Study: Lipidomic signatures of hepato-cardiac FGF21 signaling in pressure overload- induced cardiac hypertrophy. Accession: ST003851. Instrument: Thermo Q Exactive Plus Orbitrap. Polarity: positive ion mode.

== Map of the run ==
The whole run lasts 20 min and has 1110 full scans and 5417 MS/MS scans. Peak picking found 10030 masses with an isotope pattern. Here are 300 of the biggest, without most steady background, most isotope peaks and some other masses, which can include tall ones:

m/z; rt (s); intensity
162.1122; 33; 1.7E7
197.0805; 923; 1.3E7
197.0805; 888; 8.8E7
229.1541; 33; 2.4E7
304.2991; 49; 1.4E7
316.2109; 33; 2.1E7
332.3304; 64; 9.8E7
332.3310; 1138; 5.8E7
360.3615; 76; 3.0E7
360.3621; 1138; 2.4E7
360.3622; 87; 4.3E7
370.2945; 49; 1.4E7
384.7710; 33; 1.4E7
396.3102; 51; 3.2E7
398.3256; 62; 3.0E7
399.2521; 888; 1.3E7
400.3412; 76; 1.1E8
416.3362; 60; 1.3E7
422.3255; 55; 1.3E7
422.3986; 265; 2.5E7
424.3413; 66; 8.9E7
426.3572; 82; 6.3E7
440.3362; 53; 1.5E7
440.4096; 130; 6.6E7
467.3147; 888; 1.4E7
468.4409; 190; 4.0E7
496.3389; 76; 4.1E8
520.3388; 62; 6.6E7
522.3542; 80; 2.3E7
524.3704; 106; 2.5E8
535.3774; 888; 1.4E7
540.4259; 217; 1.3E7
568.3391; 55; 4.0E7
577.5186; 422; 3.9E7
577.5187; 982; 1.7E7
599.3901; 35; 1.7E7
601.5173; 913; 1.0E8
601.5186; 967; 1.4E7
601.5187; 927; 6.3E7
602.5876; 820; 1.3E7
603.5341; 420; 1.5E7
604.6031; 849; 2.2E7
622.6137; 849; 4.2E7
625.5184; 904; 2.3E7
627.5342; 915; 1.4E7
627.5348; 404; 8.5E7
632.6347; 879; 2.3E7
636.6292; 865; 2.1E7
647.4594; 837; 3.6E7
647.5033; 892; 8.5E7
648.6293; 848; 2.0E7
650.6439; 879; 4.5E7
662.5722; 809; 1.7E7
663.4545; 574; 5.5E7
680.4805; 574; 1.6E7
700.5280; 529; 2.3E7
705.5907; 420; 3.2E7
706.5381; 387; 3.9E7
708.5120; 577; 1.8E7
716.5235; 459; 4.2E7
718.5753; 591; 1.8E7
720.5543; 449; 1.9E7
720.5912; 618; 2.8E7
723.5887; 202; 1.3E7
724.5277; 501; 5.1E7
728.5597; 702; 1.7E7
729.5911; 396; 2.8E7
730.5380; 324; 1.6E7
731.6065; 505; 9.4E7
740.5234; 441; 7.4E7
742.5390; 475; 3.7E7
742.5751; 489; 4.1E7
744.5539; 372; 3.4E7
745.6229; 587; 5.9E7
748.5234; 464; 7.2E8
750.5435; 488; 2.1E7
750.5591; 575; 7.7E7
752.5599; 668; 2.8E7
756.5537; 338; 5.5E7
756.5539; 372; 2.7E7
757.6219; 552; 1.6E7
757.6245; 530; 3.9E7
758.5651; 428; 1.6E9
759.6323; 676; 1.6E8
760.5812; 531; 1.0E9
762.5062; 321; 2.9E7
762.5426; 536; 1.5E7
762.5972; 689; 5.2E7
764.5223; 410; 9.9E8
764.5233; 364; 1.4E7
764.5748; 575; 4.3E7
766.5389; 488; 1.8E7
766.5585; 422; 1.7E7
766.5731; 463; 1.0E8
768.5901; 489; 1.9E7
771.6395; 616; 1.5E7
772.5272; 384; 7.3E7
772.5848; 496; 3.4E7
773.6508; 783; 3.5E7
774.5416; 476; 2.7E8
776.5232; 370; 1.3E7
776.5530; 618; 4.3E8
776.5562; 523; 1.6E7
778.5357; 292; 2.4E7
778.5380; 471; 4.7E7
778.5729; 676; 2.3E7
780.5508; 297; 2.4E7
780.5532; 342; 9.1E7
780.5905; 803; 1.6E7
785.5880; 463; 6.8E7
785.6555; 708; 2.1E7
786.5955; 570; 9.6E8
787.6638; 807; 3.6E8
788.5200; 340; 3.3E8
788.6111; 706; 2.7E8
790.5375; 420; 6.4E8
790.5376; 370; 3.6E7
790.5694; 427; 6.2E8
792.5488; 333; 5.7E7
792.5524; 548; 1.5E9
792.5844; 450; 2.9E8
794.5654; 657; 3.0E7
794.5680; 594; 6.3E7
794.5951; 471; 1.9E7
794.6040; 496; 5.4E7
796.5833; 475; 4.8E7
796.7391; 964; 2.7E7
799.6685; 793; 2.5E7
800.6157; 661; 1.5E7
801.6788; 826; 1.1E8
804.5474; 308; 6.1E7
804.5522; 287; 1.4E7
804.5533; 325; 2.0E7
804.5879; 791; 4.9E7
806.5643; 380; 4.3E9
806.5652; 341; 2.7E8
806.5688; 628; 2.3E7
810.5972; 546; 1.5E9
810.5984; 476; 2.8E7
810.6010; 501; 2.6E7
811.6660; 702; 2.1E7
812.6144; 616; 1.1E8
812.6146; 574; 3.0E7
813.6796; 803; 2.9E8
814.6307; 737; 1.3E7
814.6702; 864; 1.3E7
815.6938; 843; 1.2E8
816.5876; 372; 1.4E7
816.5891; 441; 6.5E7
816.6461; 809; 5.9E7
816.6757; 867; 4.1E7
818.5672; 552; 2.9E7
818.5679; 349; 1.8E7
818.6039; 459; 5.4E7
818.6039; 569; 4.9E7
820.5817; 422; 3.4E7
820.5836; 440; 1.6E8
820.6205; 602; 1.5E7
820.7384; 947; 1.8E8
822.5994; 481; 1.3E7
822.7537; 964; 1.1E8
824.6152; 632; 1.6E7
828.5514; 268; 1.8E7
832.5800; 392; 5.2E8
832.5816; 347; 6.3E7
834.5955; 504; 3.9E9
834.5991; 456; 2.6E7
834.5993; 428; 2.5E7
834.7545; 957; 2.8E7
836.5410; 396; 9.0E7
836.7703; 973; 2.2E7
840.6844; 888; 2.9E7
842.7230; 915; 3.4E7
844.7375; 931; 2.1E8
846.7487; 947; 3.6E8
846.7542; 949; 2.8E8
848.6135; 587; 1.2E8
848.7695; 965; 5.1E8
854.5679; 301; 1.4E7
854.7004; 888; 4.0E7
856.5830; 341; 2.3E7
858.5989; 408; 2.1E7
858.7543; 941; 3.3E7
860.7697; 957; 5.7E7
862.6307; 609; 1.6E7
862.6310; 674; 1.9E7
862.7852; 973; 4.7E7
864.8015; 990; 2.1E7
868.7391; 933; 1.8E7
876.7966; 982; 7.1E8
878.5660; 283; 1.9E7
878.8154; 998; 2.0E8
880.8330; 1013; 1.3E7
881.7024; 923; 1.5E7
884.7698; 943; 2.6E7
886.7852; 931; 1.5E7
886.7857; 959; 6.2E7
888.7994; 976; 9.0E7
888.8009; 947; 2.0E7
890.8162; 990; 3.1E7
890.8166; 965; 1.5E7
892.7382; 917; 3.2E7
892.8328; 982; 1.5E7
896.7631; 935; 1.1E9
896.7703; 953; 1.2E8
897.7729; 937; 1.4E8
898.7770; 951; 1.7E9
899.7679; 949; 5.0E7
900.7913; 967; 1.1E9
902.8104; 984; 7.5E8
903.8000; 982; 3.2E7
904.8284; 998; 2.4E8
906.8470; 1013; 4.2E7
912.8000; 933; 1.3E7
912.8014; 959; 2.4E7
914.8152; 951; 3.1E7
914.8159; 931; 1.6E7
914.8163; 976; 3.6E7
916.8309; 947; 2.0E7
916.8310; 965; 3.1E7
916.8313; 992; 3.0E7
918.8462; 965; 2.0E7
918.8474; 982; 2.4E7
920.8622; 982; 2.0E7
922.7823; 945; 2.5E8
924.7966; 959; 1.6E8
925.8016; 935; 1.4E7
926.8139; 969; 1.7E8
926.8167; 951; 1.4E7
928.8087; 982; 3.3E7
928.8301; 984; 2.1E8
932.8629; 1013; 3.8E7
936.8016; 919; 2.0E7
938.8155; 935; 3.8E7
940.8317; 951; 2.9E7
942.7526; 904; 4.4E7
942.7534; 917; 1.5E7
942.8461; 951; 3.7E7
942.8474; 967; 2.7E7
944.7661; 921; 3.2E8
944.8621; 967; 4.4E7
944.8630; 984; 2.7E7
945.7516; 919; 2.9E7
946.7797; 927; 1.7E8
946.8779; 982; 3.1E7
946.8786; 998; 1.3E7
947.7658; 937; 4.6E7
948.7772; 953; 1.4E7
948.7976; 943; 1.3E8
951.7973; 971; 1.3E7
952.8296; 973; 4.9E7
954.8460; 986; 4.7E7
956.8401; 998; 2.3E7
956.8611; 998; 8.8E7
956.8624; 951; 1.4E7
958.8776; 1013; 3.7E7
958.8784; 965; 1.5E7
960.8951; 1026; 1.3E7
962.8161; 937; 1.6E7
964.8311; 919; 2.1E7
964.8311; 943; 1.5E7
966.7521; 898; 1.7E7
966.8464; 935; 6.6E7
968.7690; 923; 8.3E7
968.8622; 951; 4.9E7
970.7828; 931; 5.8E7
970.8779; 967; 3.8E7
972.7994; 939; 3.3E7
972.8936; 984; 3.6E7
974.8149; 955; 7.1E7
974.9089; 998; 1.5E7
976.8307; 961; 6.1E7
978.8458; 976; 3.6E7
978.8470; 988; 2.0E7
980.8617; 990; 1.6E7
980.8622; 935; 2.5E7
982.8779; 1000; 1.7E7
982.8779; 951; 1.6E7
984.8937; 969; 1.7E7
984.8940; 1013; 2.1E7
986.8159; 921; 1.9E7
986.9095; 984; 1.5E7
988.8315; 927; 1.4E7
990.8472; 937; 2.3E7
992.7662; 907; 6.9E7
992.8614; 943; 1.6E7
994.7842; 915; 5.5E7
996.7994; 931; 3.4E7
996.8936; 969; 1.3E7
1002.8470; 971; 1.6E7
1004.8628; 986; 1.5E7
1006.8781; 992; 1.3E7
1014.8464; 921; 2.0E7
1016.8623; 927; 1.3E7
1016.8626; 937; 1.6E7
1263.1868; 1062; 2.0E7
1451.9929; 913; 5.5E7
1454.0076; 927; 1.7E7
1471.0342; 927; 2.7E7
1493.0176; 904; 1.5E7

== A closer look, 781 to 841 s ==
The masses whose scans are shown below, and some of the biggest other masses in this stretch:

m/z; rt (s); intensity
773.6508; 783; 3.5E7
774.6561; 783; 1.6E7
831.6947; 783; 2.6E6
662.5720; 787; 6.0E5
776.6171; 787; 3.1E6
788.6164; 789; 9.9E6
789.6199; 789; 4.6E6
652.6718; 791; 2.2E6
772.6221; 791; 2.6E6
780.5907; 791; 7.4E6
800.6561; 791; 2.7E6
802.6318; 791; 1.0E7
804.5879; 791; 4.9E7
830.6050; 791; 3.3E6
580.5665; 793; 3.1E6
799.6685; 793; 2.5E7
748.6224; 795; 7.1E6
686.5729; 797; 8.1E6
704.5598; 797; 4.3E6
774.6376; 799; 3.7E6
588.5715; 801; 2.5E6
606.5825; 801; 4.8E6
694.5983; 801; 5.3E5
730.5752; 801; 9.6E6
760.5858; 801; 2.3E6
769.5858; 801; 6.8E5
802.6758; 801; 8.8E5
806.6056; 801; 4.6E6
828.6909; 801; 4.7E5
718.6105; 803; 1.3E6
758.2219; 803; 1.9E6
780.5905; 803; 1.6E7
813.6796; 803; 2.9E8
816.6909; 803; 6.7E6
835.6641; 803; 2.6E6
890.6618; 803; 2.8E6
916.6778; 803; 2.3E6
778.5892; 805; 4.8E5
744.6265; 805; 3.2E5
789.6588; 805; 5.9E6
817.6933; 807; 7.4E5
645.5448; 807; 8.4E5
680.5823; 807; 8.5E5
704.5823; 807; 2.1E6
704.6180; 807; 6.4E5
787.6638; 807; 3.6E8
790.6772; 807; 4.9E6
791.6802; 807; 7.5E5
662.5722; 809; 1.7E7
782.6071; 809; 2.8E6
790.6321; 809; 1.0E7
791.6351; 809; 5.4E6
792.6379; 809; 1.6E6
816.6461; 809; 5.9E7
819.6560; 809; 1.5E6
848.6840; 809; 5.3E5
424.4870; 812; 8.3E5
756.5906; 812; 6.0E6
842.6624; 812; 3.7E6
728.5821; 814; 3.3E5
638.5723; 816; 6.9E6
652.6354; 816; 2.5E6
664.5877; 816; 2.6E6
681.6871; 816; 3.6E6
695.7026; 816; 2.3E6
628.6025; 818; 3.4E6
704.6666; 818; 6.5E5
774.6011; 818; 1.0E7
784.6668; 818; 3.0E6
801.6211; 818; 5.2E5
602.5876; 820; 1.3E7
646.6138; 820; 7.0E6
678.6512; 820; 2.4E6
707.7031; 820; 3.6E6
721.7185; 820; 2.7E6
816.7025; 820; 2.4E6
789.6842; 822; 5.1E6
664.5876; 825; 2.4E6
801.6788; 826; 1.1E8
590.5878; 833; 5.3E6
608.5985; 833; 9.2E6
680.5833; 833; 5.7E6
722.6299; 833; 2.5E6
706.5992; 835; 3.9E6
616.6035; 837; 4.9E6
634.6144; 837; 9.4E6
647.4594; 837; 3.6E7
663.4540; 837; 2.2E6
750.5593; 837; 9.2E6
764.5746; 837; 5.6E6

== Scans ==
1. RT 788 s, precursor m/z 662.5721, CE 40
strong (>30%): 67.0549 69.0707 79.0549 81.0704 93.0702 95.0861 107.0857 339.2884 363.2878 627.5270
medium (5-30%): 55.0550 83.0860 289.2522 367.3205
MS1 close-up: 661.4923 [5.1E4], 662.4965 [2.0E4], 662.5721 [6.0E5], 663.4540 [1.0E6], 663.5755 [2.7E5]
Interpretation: Composition C41H76NO5+; not identified further.

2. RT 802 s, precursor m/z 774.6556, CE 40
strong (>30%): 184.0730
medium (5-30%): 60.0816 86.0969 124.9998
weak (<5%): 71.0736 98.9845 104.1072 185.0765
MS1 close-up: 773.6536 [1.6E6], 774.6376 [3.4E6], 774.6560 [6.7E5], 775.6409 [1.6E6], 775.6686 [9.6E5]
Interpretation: Likely the lipid SM 39:1;O2 (C44H89N2O6P, [M+H]+). The selected precursor is its M+1 isotope peak. The spectrum may be mixed.

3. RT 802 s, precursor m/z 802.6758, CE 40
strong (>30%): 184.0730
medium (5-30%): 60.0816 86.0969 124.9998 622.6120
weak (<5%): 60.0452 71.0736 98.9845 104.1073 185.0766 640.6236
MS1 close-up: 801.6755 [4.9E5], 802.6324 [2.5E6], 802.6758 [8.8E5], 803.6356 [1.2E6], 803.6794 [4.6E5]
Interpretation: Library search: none. No formula scored well. Fragments with one fitting formula: 86.0969 C5H12N+, 60.0816 C3H10N+. The spectrum may be mixed.

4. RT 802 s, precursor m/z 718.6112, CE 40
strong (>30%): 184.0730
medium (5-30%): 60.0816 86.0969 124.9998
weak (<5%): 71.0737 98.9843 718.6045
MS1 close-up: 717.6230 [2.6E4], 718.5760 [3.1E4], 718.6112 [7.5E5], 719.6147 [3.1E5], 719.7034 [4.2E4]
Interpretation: Tentative composition C41H85NO6P+.

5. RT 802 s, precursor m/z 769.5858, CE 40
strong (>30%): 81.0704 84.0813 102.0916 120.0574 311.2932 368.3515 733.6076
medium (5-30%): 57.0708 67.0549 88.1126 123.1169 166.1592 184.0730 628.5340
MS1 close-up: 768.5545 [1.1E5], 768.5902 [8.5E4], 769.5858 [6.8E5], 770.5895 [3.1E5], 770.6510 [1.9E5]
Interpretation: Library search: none. No formula scored well. Fragments with one fitting formula: 166.1592 C11H20N+, 123.1169 C9H15+, 88.1126 C5H14N+, 84.0813 C5H10N+, 81.0704 C6H9+. Often a marker: 84.0813 (lysine or pipecolate immonium); isomers are possible.

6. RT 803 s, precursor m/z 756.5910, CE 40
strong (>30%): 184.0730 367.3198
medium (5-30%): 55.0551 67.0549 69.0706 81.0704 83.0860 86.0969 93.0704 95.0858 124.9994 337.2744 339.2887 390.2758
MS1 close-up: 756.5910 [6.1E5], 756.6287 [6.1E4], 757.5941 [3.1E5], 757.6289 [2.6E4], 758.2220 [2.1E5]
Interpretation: Composition C43H83NO7P+; not identified further.

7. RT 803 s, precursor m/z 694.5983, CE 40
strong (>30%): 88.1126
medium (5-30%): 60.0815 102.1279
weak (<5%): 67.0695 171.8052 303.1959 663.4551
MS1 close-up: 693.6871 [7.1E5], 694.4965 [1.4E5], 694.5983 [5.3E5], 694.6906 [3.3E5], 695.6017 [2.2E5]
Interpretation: Tentative composition C42H80NO6+. This ion alone may not settle the call.

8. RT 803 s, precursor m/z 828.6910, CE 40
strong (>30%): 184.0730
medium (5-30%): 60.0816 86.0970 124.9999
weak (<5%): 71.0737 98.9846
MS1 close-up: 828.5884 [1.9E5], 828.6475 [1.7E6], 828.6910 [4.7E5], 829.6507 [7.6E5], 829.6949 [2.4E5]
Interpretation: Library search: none. No formula scored well. Fragments with one fitting formula: 86.0970 C5H12N+, 60.0816 C3H10N+. The spectrum may be mixed.

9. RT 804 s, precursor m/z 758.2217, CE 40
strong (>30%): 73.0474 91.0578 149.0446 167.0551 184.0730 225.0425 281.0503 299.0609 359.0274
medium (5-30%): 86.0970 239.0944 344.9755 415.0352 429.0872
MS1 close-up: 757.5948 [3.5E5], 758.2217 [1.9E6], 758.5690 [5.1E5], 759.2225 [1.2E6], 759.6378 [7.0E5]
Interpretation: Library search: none. No formula scored well. Fragments with one fitting formula: 86.0970 C5H12N+.

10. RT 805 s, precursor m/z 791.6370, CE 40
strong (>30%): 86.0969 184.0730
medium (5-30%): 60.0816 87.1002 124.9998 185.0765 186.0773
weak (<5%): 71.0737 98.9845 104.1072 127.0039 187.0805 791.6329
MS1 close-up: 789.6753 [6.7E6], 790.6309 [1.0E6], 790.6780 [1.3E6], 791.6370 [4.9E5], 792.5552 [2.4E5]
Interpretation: Composition C44H89NO8P+; not identified further. The selected precursor is its M+1 isotope peak.

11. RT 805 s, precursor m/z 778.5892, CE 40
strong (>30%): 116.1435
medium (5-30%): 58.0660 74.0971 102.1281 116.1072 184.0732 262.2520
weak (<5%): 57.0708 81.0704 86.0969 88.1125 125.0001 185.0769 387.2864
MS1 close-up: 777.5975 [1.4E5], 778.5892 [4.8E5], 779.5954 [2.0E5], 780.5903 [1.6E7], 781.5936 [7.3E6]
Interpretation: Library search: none. No formula scored well. Fragments with one fitting formula: 116.1435 C7H18N+, 102.1281 C6H16N+, 74.0971 C4H12N+, 58.0660 C3H8N+.

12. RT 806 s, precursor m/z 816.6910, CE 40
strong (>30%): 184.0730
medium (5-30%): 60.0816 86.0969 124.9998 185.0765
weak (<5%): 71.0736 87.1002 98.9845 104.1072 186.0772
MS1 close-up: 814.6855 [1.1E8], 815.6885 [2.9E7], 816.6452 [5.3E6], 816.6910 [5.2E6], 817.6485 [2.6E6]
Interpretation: Tentatively the lipid SM 39:0;O2 (C44H91N2O6P, [M+CH3CN+H]+). This ion alone may not settle the call. The spectrum may be mixed.

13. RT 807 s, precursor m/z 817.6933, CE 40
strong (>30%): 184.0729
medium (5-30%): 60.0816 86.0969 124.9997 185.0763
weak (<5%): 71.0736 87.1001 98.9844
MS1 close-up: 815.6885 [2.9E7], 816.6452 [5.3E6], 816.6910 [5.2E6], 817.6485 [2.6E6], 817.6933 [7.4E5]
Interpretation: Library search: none. No formula scored well. Fragments with one fitting formula: 86.0969 C5H12N+, 60.0816 C3H10N+. The spectrum may be mixed.

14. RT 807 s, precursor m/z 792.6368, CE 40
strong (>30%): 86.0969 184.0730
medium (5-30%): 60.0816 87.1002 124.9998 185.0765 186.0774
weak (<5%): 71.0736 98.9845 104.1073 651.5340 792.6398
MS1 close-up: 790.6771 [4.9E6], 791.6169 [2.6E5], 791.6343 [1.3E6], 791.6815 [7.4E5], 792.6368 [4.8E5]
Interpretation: Composition C44H89NO8P+; not identified further. Likely class: Glycerophospholipids. The selected precursor is its M+2 isotope peak.

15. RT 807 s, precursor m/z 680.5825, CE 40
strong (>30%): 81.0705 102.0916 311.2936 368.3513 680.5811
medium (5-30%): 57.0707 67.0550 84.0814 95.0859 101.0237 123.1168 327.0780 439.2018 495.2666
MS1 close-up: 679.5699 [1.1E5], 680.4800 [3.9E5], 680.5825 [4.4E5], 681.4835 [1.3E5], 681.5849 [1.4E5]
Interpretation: Tentative composition C41H78NO6+. This spectrum alone may not be enough to confirm it.

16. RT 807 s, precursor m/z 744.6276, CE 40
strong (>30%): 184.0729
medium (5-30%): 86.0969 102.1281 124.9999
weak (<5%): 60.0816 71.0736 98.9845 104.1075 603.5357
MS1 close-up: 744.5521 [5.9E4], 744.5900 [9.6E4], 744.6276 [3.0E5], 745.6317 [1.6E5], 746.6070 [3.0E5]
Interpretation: Tentative composition C43H87NO6P+.
Ranked candidates for C43H87NO6P [M]+:
- CCCCCCCCCCCCCCCCCC(=O)C(COP(=O)(O)OCC[N+](C)(C)C)C(=O)CCCCCCCCCCCCCCCCC 0.13
- none of these 0.87

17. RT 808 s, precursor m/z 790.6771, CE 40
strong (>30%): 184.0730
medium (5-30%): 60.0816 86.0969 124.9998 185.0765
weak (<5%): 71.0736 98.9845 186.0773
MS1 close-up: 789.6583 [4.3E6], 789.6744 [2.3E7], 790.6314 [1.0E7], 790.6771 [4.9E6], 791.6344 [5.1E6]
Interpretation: Tentative composition C44H93N3O6P+. This ion alone may not settle the call. The spectrum may be mixed.

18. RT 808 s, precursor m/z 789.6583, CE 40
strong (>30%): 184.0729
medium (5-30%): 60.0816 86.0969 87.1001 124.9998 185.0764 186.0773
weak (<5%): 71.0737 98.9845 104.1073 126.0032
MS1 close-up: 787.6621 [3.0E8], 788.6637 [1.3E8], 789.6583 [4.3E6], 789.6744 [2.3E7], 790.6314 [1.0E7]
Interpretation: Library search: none. No formula scored well. Fragments with one fitting formula: 86.0969 C5H12N+, 60.0816 C3H10N+. The spectrum may be mixed.

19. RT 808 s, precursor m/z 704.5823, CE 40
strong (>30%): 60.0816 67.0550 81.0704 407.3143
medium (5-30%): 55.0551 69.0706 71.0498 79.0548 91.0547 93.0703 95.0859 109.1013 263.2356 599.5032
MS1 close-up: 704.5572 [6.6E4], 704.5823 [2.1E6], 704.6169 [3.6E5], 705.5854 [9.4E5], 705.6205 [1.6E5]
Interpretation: Composition C43H78NO6+; not identified further.

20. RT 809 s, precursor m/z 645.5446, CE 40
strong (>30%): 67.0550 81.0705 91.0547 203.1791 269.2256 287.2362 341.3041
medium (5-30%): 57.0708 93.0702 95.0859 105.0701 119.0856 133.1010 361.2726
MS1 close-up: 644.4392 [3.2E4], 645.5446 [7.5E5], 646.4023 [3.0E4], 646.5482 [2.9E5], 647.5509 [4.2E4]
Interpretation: Tentative composition C41H73O5+.

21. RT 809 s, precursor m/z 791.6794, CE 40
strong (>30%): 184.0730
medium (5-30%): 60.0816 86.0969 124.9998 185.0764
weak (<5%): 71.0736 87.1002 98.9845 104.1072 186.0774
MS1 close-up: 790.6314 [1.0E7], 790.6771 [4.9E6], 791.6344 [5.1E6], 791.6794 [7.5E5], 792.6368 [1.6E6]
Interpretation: Tentatively the lipid SM 40:0;O2 (C45H93N2O6P, [M+H]+). The selected precursor is its M+2 isotope peak. The spectrum may be mixed.

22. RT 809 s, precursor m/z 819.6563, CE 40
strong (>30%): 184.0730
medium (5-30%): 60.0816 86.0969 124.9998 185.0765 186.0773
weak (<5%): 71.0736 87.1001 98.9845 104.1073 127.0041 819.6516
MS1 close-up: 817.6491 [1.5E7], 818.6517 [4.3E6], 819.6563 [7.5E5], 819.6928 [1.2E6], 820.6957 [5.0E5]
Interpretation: Ion C45H92N2O8P+, likely [M+NH4]+ of C45H88NO8P; structure open. The spectrum may be mixed.

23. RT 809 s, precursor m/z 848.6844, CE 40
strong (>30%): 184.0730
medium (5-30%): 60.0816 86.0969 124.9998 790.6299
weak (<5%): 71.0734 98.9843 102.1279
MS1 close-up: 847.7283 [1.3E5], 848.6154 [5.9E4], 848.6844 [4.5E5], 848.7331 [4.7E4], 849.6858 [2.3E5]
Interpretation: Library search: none. No formula scored well. Fragments with one fitting formula: 86.0969 C5H12N+, 60.0816 C3H10N+.

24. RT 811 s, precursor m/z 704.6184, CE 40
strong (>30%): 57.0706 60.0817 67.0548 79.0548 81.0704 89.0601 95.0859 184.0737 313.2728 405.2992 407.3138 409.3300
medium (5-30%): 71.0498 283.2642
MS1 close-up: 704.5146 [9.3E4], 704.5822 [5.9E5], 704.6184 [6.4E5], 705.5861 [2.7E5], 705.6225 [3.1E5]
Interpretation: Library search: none. No formula scored well. Fragments with one fitting formula: 95.0859 C7H11+, 89.0601 C4H9O2+, 81.0704 C6H9+, 67.0548 C5H7+, 60.0817 C3H10N+. Often a marker: 89.0601 (polyethylene glycol unit); isomers are possible. The spectrum may be mixed.

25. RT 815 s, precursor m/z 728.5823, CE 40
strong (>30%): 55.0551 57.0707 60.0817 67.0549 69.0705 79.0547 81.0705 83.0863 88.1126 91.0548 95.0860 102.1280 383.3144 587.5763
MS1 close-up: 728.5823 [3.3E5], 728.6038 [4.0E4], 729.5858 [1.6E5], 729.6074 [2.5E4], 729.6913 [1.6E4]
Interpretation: Composition C45H78NO6+; not identified further. Likely class: Glycerolipids. This scan alone may not settle the call.

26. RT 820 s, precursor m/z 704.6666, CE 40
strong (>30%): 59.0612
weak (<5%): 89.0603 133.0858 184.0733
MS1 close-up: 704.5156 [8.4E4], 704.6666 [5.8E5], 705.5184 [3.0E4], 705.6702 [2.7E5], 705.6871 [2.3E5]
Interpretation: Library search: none. Tentative formulas, best first: C44H86N3O3+, score 0.15. Fragments with one fitting formula: 59.0612 C2H7N2+.

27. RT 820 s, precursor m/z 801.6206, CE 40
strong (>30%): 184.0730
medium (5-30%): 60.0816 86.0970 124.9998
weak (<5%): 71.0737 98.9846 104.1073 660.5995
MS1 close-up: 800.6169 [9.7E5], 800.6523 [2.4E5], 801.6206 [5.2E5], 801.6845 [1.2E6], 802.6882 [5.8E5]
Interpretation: Likely the lipid PE 40:2 (C45H86NO8P, [M+H]+). The selected precursor is its M+1 isotope peak. The spectrum may be mixed.

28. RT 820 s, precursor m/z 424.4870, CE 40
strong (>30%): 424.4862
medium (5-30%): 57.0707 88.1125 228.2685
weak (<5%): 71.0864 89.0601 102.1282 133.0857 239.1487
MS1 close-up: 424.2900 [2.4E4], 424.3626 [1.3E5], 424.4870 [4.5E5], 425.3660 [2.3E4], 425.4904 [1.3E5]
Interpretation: Tentative composition C29H62N+. This scan alone may not settle the call.

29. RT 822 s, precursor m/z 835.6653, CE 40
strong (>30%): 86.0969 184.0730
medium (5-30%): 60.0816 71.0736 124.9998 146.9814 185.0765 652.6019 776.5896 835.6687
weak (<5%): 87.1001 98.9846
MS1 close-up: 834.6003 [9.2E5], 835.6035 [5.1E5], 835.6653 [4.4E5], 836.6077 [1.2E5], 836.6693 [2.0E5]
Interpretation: Tentative composition C47H93N2NaO6P+. The spectrum may be mixed.

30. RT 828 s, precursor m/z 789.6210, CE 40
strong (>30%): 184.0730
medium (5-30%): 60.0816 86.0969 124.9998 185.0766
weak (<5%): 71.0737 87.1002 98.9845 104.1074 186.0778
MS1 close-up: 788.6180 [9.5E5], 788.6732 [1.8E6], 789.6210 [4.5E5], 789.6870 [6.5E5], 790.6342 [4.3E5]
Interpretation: Likely the lipid PC 36:1 (C44H86NO8P, [M+H]+). The selected precursor is its M+1 isotope peak. The spectrum may be mixed.

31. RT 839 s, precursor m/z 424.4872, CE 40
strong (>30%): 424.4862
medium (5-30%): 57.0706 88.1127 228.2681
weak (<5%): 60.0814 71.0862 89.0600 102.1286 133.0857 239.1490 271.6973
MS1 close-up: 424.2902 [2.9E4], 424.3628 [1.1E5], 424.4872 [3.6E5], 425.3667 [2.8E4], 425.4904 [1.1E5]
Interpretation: Composition C29H62N+; not identified further. Likely class: Organonitrogen compounds. This scan alone may not settle the call.
Ranked candidates:
- N-methyl-N-tetradecyltetradecan-1-amine, CCCCCCCCCCCCCCN(C)CCCCCCCCCCCCCC as [M+H]+ 0.09
- butyl-didodecyl-methylazanium, CCCCCCCCCCCC[N+](C)(CCCC)CCCCCCCCCCCC as [M]+ 0.06
- CCCCCCCCCCCCCC[N+](C)(CCCC)CCCCCCCCCC as [M]+ (in silico) 0.04
- dimethyl-tetradecyl-tridecylazanium, CCCCCCCCCCCCCC[N+](C)(C)CCCCCCCCCCCCC as [M]+ 0.04
- none of these 0.77

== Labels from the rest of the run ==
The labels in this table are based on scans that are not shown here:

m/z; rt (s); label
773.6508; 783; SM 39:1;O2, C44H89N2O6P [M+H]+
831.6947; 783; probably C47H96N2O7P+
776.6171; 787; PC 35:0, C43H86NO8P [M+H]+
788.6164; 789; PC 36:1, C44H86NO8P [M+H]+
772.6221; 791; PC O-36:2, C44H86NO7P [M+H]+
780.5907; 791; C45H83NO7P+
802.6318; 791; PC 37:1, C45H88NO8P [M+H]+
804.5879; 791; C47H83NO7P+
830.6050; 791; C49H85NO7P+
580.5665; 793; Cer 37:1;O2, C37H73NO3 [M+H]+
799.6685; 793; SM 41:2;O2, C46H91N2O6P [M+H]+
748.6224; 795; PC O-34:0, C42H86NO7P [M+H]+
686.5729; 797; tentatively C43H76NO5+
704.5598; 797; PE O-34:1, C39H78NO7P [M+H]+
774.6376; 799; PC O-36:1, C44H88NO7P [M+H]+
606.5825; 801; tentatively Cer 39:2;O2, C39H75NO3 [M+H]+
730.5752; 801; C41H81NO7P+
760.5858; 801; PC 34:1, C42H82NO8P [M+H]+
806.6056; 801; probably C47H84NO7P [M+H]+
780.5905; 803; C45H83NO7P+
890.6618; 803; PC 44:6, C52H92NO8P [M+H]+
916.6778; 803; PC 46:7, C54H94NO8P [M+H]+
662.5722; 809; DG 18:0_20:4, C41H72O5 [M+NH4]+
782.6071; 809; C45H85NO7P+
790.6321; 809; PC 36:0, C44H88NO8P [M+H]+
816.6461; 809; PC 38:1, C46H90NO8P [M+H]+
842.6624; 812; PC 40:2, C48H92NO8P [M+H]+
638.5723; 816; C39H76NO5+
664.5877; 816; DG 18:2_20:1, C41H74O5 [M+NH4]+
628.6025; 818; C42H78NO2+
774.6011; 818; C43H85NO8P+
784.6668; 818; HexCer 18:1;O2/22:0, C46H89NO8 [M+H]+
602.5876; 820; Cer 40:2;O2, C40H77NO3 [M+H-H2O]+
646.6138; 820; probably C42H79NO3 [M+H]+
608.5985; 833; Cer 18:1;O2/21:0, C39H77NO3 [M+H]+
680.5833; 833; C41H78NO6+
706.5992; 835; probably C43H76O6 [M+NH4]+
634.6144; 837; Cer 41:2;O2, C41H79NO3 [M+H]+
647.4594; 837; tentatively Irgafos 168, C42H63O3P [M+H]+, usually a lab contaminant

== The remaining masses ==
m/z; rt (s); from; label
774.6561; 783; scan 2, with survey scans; probably an isotope peak of 773.6508
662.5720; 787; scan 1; C41H76NO5+
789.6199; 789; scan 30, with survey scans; probably an isotope peak of 788.6164
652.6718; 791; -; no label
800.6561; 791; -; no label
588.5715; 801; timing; probably [M+H-H2O]+ of the molecule that gives 606.5825 (tentatively Cer 39:2;O2)
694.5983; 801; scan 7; tentatively C42H80NO6+
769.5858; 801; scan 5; no label
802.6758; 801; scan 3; no label
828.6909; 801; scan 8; no label
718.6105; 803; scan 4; tentatively C41H85NO6P+
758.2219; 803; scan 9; no label
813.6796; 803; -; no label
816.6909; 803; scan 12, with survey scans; probably an isotope peak of 813.6796, and not the ion that its scan alone suggests
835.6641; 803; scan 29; tentatively C47H93N2NaO6P+ (the spectrum may be mixed)
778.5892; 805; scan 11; no label
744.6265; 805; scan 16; tentatively C43H87NO6P+
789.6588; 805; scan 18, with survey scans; probably an isotope peak of 787.6638
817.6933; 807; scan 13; no label
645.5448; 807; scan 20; tentatively C41H73O5+
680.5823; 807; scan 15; tentatively C41H78NO6+
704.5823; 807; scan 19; C43H78NO6+
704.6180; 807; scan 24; no label
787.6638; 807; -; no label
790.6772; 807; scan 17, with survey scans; probably an isotope peak of 787.6638, and not the ion that its scan alone suggests
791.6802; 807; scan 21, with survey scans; probably an isotope peak of 787.6638
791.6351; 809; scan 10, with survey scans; probably an isotope peak of 790.6321
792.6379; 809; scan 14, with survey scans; probably an isotope peak of 790.6321
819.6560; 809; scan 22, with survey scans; probably an isotope peak of 816.6461, and not the ion that its scan alone suggests
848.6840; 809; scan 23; no label
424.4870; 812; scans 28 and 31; tentatively C29H62N+
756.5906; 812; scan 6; C43H83NO7P+
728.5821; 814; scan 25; probably C45H78NO6+
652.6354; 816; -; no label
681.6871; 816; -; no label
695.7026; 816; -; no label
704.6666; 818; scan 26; no label
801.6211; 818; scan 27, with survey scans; probably an isotope peak of 800.6169
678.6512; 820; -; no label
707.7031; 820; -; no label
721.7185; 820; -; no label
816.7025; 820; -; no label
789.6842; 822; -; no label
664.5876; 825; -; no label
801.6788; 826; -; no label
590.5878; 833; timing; probably [M+H-H2O]+ of the molecule that gives 608.5985 (Cer 18:1;O2/21:0)
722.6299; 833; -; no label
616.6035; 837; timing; probably [M+H-H2O]+ of the molecule that gives 634.6144 (Cer 41:2;O2)
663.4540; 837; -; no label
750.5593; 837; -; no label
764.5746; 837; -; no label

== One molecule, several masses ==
- At 801 s, 2 masses probably come from one molecule, tentatively Cer 39:2;O2 (C39H75NO3): 606.5825 [M+H]+ and 588.5715 [M+H-H2O]+.
- At 833 s, 2 masses probably come from one molecule, Cer 18:1;O2/21:0 (C39H77NO3): 608.5985 [M+H]+ and 590.5878 [M+H-H2O]+.
- At 837 s, 2 masses probably come from one molecule, Cer 41:2;O2 (C41H79NO3): 634.6144 [M+H]+ and 616.6035 [M+H-H2O]+.